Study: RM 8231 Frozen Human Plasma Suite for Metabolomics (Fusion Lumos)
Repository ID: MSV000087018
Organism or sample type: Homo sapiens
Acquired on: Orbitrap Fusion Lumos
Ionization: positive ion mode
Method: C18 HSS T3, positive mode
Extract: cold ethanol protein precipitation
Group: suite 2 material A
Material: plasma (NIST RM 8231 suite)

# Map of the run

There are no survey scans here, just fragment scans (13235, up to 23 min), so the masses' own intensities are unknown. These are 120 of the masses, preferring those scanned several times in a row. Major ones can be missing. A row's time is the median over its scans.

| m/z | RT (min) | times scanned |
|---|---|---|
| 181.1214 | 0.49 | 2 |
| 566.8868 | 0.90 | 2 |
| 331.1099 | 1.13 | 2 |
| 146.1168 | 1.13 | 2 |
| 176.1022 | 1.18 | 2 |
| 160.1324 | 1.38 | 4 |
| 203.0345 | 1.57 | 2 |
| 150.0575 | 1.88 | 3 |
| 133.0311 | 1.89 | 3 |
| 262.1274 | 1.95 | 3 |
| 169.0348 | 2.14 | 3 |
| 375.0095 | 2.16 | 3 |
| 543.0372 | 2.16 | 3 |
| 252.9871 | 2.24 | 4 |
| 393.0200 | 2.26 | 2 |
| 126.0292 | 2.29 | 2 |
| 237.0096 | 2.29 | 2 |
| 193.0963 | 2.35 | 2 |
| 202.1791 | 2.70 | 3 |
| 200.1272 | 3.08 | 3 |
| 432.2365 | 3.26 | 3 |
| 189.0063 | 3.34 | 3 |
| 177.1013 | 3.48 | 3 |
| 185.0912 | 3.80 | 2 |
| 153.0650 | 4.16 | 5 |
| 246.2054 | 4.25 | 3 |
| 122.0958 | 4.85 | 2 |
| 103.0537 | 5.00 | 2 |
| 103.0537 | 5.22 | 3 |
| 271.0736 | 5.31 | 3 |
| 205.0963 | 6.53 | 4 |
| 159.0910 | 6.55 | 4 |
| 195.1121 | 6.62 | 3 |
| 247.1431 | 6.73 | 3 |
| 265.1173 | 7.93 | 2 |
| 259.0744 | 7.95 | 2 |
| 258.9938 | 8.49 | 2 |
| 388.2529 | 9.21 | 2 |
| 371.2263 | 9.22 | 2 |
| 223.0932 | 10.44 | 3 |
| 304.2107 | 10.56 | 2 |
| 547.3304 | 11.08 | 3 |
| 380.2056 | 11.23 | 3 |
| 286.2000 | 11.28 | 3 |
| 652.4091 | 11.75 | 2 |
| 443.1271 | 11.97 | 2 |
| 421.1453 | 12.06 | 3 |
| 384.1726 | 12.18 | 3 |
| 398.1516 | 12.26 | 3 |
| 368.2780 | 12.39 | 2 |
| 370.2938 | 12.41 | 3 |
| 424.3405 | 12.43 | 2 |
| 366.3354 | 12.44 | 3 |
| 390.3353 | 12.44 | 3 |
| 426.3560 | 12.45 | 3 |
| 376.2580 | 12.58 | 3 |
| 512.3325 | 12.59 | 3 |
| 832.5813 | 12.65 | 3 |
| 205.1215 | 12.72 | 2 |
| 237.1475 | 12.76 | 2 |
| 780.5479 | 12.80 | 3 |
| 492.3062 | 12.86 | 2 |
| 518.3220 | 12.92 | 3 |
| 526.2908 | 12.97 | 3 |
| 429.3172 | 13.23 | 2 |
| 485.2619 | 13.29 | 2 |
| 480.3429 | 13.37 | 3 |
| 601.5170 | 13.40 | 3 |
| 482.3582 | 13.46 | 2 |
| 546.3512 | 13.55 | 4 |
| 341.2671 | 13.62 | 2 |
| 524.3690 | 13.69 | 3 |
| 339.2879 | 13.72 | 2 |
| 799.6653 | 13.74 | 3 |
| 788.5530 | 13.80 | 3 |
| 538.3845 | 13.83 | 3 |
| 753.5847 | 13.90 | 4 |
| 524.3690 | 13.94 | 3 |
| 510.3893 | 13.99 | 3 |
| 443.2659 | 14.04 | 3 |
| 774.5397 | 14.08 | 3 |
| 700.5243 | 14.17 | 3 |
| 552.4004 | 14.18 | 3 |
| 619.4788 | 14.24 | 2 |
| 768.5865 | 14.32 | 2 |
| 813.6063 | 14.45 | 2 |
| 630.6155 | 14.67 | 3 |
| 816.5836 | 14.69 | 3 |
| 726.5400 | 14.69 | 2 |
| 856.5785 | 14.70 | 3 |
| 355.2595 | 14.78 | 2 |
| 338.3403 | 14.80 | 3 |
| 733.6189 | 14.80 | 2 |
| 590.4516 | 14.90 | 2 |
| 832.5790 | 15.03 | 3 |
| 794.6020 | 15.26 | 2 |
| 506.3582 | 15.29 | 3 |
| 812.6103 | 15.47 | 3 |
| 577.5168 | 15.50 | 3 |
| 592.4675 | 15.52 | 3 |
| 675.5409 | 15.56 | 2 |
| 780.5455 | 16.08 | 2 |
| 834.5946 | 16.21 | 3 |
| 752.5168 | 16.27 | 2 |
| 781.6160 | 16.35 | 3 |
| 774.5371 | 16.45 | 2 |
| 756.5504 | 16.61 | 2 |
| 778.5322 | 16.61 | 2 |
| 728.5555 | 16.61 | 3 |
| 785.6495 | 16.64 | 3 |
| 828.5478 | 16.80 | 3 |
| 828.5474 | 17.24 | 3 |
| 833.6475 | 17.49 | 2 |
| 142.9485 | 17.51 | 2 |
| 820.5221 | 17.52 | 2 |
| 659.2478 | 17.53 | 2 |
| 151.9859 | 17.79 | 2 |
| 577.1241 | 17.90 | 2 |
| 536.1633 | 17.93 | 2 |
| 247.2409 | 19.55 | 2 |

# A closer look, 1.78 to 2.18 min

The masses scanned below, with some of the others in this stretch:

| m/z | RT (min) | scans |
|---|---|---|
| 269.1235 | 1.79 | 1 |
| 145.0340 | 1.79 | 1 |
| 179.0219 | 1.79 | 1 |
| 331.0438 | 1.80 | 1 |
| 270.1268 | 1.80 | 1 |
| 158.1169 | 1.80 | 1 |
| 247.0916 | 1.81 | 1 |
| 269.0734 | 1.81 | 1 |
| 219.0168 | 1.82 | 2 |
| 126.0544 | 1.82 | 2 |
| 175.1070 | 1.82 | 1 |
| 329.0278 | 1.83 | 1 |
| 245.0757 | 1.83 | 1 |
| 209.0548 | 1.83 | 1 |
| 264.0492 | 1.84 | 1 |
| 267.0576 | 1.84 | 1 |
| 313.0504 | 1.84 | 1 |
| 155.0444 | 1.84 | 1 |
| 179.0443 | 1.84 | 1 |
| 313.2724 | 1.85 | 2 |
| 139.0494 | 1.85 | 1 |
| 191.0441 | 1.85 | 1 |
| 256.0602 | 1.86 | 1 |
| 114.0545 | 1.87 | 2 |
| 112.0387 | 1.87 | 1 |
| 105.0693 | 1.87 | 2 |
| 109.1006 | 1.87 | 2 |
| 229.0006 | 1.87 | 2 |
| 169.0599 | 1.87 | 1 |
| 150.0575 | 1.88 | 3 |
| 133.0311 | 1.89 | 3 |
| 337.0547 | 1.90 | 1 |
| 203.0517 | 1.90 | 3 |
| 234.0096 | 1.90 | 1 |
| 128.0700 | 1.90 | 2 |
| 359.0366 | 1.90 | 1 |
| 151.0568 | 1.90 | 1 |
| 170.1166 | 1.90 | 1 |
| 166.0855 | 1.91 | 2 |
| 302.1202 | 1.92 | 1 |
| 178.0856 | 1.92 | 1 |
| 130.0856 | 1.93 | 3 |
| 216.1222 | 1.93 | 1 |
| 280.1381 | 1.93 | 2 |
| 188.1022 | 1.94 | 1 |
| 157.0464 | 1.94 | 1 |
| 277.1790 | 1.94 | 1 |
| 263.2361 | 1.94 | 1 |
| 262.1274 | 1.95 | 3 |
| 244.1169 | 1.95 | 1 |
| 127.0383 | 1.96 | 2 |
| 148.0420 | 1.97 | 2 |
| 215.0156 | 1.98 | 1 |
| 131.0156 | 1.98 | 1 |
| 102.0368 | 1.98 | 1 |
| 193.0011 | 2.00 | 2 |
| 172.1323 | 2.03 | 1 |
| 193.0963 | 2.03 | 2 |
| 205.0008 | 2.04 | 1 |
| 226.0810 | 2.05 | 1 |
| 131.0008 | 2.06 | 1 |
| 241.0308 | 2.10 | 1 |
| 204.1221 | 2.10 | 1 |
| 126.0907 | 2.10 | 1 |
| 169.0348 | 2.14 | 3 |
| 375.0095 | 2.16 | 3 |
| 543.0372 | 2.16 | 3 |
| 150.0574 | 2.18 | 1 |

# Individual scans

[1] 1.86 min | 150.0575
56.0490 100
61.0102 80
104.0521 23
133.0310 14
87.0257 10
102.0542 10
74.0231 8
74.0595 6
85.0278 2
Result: Neutral losses: CH2O2 (formic acid (or H2O + CO)) to 104.0521. Methionine, C5H11NO2S, [M+H]+, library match (level 2). SMILES CSCCC(N)C(=O)O

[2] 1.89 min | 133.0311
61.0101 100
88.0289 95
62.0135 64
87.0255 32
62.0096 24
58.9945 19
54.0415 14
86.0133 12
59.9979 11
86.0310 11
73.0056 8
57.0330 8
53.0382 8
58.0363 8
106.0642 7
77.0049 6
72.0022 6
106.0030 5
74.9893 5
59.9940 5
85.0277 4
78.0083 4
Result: Appears at about the same time as scan 1, and the two masses fit one molecule, C5H11NO2S, as [M+H]+ there and [M+H-NH3]+ here. That would make the ion C5H9O2S+.

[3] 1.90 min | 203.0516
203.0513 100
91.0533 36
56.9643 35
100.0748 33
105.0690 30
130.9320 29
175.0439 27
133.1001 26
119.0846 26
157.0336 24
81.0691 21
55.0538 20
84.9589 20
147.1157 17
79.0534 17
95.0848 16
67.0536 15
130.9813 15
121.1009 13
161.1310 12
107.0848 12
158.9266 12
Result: Best ion formula, uncertain: C6H12NaO6+. A better scan would help confirm this. Much of the strong signal is not assigned to this ion.

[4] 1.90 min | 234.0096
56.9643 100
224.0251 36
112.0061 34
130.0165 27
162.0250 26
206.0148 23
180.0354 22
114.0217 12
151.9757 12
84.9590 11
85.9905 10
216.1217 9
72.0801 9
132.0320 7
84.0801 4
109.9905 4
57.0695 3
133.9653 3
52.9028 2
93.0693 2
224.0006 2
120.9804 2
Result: Probably not a sample metabolite as such: calcium adduct ion, CaC6H12NO4S+. (p = 0.81)

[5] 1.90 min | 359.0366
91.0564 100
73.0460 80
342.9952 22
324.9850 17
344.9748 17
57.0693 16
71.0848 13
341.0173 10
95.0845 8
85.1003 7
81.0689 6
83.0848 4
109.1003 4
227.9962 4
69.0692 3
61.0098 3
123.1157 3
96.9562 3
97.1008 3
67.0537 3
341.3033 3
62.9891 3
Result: Fragments with one fitting formula: 95.0845 C7H11+, 85.1003 C6H13+, 81.0689 C6H9+, 71.0848 C5H11+, 57.0693 C4H9+. No confident formula. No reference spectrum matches.

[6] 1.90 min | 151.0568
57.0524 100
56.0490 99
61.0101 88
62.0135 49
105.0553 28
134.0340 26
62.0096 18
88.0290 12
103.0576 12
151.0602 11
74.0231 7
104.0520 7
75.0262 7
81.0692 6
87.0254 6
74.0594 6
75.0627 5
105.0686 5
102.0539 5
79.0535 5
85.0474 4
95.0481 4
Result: Fragments with one fitting formula: 105.0686 C8H9+, 74.0594 C3H8NO+, 74.0231 C2H4NO2+, 56.0490 C3H6N+. No confident formula. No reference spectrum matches.

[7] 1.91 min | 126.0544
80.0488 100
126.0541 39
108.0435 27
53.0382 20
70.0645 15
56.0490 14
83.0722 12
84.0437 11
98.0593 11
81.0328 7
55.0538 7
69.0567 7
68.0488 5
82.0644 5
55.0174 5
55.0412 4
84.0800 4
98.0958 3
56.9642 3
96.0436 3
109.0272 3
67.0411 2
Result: Fragment formulas: 108.0435 C6H6NO+, 80.0488 C5H6N+, 53.0382 C4H5+. Likely formula C6H7NO2 ([M+H]+, ion C6H8NO2+). (p = 0.76).
Chance of each structure for C6H7NO2 [M+H]+: 4-Aminocatechol, Nc1ccc(O)c(O)c1: 11% | 4-iminocyclohexa-1,5-diene-1,3-diol, N=C1C=CC(O)=CC1O: 4% | 3-aminobenzene-1,2-diol, Nc1cccc(O)c1O: 3% | not listed: 82%

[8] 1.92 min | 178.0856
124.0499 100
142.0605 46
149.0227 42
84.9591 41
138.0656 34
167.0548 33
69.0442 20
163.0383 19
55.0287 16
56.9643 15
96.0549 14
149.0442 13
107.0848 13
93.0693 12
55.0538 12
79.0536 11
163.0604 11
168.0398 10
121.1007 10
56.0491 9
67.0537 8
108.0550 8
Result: Ion formula C10H12NO2+; adduct and structure open. A better scan would help confirm this. Much of the strong signal is not assigned to this ion.

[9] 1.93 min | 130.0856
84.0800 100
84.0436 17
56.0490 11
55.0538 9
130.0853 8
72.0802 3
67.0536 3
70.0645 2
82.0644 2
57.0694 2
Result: Assigned product ions: 84.0800 C5H10N+, 84.0436 C4H6NO+, 56.0490 C3H6N+. Ion formula C6H12NO2+; adduct and structure open. Possibly formed in the source. (p = 1.00)

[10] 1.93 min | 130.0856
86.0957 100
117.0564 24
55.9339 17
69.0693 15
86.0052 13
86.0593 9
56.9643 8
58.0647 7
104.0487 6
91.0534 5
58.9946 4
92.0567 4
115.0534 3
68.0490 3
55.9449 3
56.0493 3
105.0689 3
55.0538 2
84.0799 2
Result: Assigned ions: 86.0957 C5H12N+, 86.0593 C4H8NO+, 69.0693 C5H9+, 58.0647 C3H8N+. Ion formula C6H12NO2+; adduct and structure open. Possibly formed in the source. (p = 0.97)

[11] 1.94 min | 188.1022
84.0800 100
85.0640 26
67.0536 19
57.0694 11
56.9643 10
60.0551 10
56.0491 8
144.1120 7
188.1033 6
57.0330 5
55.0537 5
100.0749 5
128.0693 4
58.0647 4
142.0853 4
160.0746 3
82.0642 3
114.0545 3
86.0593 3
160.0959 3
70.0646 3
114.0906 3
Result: Fragment formulas: 85.0640 C5H9O+, 84.0800 C5H10N+, 67.0536 C5H7+, 57.0694 C4H9+. Likely formula C7H13N3O3 ([M+H]+, ion C7H14N3O3+). (p = 0.83).
Chance of each structure for C7H13N3O3 [M+H]+: 6-(diaminomethylideneamino)-2-oxohexanoic acid, NC(N)=NCCCCC(=O)C(=O)O: 37% | 5-guanidino-3-methyl-2-oxopentanoic acid, CC(CCNC(=N)N)C(=O)C(=O)O: 10% | not listed: 53%

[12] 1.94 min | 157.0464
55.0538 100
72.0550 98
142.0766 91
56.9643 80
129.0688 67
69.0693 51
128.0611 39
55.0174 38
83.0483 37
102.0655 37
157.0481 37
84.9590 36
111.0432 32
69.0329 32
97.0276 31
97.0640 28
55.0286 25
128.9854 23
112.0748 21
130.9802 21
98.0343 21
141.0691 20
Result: Peaks explained: 69.0693 C5H9+, 55.0538 C4H7+. Likely formula C7H8O4 ([M+H]+, ion C7H9O4+).

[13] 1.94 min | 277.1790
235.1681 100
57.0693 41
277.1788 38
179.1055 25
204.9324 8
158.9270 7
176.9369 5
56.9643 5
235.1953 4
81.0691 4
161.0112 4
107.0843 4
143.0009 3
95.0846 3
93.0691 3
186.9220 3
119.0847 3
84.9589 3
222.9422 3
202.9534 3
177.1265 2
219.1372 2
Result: Mass differences fit C2H2O to 235.1681. Peaks explained: 235.1681 C15H23O2+, 179.1055 C11H15O2+, 57.0693 C4H9+. Likely formula C17H24O3 ([M+H]+, ion C17H25O3+). (p = 0.79).
Chance of each structure for C17H24O3 [M+H]+: (2,6-ditert-butyl-4-formylphenyl) acetate, CC(=O)Oc1c(C(C)(C)C)cc(C=O)cc1C(C)(C)C: 28% | (2,4-ditert-butyl-6-formylphenyl) acetate, CC(=O)Oc1c(C=O)cc(C(C)(C)C)cc1C(C)(C)C: 5% | (3,6-ditert-butyl-2-formylphenyl) acetate, CC(=O)Oc1c(C(C)(C)C)ccc(C(C)(C)C)c1C=O: 3% | CC(=O)OC=C1C=C(C(C)(C)C)C(=O)C(C(C)(C)C)=C1: 3% | not listed: 61%

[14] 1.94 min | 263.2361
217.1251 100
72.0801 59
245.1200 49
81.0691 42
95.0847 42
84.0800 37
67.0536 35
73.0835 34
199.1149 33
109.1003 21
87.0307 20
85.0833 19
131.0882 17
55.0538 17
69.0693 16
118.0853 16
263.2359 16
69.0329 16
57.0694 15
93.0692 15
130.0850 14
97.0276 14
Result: Fragments with one fitting formula: 109.1003 C8H13+, 95.0847 C7H11+, 81.0691 C6H9+, 67.0536 C5H7+, 55.0538 C4H7+. No confident formula. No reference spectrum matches.

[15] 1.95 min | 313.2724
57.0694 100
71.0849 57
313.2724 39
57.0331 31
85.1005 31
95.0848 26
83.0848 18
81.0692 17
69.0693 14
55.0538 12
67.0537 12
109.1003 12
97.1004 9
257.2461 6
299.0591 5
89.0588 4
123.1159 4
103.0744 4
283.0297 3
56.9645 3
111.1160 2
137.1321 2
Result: Peaks explained: 71.0849 C5H11+, 57.0694 C4H9+. [M+H-H2O]+ of MG 16:0, C19H38O4. (p = 0.92)

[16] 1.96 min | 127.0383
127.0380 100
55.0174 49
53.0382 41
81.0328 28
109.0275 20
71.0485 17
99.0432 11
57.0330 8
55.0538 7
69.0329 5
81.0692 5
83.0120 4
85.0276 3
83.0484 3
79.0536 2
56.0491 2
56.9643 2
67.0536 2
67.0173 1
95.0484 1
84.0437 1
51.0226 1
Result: Assigned product ions: 81.0328 C5H5O+, 55.0174 C3H3O+, 53.0382 C4H5+. Ion formula C6H7O3+; adduct and structure open. (p = 0.99)

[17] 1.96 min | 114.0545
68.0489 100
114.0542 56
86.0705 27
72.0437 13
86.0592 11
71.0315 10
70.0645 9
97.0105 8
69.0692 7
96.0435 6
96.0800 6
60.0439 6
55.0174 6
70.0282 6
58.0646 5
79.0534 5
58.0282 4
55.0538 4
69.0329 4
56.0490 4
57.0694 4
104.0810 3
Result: Mass differences fit CO to 86.0592, C2H2O to 72.0437, CH2O2 to 68.0489. Fragments: 86.0592 C4H8NO+, 72.0437 C3H6NO+, 68.0489 C4H6N+. Likely formula C5H7NO2 ([M+H]+, ion C5H8NO2+). (p = 0.86)

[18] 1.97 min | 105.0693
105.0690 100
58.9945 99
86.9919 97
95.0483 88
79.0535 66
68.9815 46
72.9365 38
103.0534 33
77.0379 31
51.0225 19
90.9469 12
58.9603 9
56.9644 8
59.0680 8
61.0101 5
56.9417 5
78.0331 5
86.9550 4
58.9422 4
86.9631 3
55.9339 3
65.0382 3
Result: Mass differences fit C2H4 to 77.0379. Peaks explained: 79.0535 C6H7+, 77.0379 C6H5+. Best ion formula, uncertain: C8H9+.

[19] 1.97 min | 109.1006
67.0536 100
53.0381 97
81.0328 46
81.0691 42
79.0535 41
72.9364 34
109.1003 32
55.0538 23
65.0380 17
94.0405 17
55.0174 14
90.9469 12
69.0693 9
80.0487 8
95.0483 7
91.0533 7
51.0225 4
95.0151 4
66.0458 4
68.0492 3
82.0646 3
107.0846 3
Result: Fragments: 81.0691 C6H9+, 79.0535 C6H7+, 67.0536 C5H7+, 65.0380 C5H5+, 55.0538 C4H7+, 53.0381 C4H5+. Ion formula C8H13+; adduct and structure open. Possibly formed in the source. (p = 1.00)

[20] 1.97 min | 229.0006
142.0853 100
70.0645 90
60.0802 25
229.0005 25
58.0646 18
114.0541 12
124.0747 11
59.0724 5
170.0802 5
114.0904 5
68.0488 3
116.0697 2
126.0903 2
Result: No confident formula. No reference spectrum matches.

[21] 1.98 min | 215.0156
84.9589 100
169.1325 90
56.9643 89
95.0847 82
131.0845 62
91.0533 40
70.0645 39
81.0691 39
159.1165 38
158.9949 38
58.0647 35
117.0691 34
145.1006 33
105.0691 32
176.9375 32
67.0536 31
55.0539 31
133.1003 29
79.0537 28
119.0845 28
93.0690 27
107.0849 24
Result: No confident formula. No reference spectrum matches.

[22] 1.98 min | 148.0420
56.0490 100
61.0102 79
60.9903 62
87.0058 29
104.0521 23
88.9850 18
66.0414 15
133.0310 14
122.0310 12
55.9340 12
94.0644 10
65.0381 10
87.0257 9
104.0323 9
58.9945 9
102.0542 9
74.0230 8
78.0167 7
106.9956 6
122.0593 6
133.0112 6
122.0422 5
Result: Assigned ions: 104.0521 C4H10NS+, 87.0257 C4H7S+, 65.0381 C5H5+, 61.0102 C2H5S+, 58.9945 C2H3S+, 56.0490 C3H6N+. Ion formula C5H10NO2S+; adduct and structure open. (p = 0.91).
Chance of each structure for C5H11NO3S [M+H-H2O]+: Methionine sulfoxide, C[S+]([O-])CCC(N)C(=O)O: 11% | [(1S)-1-carboxy-3-methylsulfanylpropyl]-oxidoazanium, CSCCC([NH2+][O-])C(=O)O: 6% | 2-amino-4-methylsulfanylbutaneperoxoic acid, CSCCC(N)C(=O)OO: 6% | not listed: 77%

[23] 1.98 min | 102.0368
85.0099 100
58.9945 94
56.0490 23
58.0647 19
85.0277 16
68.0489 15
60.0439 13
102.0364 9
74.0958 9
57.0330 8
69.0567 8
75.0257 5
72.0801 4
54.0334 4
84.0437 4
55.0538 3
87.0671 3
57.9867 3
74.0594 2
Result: Assigned product ions: 85.0099 C4H5S+, 75.0257 C3H7S+, 68.0489 C4H6N+, 58.9945 C2H3S+, 58.0647 C3H8N+, 56.0490 C3H6N+. Ion formula C4H8NS+; adduct and structure open. Possibly formed in the source. (p = 1.00)

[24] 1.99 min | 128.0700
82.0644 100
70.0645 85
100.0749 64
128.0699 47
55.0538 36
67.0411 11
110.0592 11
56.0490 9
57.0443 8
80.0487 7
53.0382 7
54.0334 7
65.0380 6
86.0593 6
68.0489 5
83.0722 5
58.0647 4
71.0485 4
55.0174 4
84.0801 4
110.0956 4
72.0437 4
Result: Peaks explained: 100.0749 C5H10NO+, 82.0644 C5H8N+, 70.0645 C4H8N+. Ion formula C6H10NO2+; adduct and structure open. (p = 0.99)

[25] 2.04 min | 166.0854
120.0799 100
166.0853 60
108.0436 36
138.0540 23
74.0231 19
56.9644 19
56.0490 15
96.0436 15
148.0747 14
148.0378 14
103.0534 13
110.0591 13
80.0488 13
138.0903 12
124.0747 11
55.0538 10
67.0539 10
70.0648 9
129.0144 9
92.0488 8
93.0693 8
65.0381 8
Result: Assigned product ions: 138.0540 C7H8NO2+, 120.0799 C8H10N+, 108.0436 C6H6NO+, 74.0231 C2H4NO2+. Likely formula C9H11NO2 ([M+H]+, ion C9H12NO2+). (p = 0.85).
Chance of each structure: Phenylalanine, NC(Cc1ccccc1)C(=O)O as [M+H]+: 20% | 2-amino-3-(4-hydroxycyclohexa-1,5-dien-1-yl)propanoic acid, NC(CC1=CCC(O)C=C1)C(=O)O as [M+H-H2O]+: 3% | not listed: 77%

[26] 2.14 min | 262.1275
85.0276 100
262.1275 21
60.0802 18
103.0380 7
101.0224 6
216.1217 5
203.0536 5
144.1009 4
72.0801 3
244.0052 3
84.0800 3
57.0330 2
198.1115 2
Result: Diagnostic: 85.0276 acylcarnitine marker, 60.0802 protonated trimethylamine. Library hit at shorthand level: CAR 4:1;O2 | C11H19NO6 | [M+H]+.

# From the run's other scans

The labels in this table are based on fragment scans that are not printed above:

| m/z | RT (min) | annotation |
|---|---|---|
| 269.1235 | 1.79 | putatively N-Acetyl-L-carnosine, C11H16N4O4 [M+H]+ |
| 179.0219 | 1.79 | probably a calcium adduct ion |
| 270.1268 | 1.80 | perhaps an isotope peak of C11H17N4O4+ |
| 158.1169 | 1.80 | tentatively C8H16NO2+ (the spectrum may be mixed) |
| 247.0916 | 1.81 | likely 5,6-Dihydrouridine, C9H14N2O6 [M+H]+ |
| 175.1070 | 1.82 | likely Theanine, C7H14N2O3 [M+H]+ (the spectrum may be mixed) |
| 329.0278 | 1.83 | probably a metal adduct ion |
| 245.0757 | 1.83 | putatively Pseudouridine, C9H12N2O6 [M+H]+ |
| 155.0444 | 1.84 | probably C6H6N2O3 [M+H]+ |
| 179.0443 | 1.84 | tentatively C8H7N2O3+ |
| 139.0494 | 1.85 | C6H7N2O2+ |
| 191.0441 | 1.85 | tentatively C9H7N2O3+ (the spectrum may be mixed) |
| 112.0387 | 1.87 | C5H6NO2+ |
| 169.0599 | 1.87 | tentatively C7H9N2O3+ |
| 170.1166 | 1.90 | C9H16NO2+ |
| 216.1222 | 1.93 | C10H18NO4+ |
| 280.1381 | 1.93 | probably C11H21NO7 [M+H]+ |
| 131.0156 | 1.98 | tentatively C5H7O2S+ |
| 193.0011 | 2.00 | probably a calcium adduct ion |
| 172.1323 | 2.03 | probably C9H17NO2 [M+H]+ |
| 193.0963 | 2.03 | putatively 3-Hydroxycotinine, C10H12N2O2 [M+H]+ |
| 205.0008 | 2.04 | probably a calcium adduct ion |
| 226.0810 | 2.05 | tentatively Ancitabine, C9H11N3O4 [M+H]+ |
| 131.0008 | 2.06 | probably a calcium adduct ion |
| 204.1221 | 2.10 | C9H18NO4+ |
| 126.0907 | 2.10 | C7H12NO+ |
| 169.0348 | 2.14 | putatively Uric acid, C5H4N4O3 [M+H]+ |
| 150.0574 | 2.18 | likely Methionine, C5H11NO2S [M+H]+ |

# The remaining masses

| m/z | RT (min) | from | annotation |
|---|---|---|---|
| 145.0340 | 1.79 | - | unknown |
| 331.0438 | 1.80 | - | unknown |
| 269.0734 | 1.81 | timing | probably [M+Na]+ of the molecule that gives 247.0916 (likely 5,6-Dihydrouridine) |
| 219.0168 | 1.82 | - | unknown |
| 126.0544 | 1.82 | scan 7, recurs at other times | probably C6H7NO2 [M+H]+ (perhaps background, or a peak's tail) |
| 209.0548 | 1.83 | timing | probably [M+H-2H2O]+ of the molecule that gives 245.0757 (putatively Pseudouridine) |
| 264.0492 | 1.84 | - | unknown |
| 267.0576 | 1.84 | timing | probably [M+Na]+ of the molecule that gives 245.0757 (putatively Pseudouridine) |
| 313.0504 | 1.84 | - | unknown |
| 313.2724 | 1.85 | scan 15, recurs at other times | MG 16:0, C19H38O4 [M+H-H2O]+ (perhaps background, or a peak's tail) |
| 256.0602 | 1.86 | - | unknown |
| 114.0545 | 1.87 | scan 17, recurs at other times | probably C5H7NO2 [M+H]+ (perhaps background, or a peak's tail) |
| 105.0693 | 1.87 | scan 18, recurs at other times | tentatively C8H9+ (perhaps background, or a peak's tail) |
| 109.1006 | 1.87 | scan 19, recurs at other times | C8H13+ (perhaps background, or a peak's tail) |
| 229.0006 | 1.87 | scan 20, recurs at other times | unknown (perhaps background, or a peak's tail) |
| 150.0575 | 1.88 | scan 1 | putatively Methionine, C5H11NO2S [M+H]+ |
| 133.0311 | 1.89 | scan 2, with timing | probably [M+H-NH3]+ of the molecule that gives 150.0575 (putatively Methionine) |
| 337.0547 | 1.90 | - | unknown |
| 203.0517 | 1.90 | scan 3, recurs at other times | tentatively C6H12NaO6+ (the spectrum may be mixed) (perhaps background, or a peak's tail) |
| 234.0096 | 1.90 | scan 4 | probably a calcium adduct ion |
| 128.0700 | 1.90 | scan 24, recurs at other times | C6H10NO2+ (perhaps background, or a peak's tail) |
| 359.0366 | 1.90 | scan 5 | unknown |
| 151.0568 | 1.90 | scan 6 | unknown |
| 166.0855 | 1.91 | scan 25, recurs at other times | probably C9H11NO2 [M+H]+ (perhaps background, or a peak's tail) |
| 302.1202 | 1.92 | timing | probably [M+Na]+ of the molecule that gives 280.1381 (C11H21NO7) |
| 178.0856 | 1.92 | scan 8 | probably C10H12NO2+ (the spectrum may be mixed) |
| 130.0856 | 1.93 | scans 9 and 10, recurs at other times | C6H12NO2+ (perhaps background, or a peak's tail) |
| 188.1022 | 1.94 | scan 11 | probably C7H13N3O3 [M+H]+ |
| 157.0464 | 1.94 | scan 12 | probably C7H8O4 [M+H]+ |
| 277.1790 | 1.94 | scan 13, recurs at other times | probably C17H24O3 [M+H]+ (perhaps background, or a peak's tail) |
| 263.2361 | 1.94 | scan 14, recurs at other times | unknown (perhaps background, or a peak's tail) |
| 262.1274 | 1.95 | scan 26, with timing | putatively CAR 4:1;O2, C11H19NO6 [M+H]+, though it may just be [M+H-H2O]+ of the molecule that gives 280.1381 (C11H21NO7) |
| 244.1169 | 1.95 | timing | probably [M+H-2H2O]+ of the molecule that gives 280.1381 (C11H21NO7) |
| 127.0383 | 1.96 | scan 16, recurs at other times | C6H7O3+ (perhaps background, or a peak's tail) |
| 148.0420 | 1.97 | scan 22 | C5H10NO2S+ |
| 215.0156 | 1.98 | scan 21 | unknown |
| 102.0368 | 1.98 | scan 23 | C4H8NS+ |
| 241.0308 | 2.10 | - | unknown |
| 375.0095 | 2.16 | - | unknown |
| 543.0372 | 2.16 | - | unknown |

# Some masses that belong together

- At 1.81 min, 2 masses probably come from one molecule, likely 5,6-Dihydrouridine (C9H14N2O6): 247.0916 [M+H]+ and 269.0734 [M+Na]+.
- At 1.83 min, 3 masses probably come from one molecule, putatively Pseudouridine (C9H12N2O6): 245.0757 [M+H]+, 267.0576 [M+Na]+ and 209.0548 [M+H-2H2O]+.
- At 1.88 min, 2 masses probably come from one molecule, putatively Methionine (C5H11NO2S): 150.0575 [M+H]+ and 133.0311 [M+H-NH3]+.
- At 1.93 min, 3 masses probably come from one molecule, C11H21NO7: 280.1381 [M+H]+, 302.1202 [M+Na]+ and 244.1169 [M+H-2H2O]+.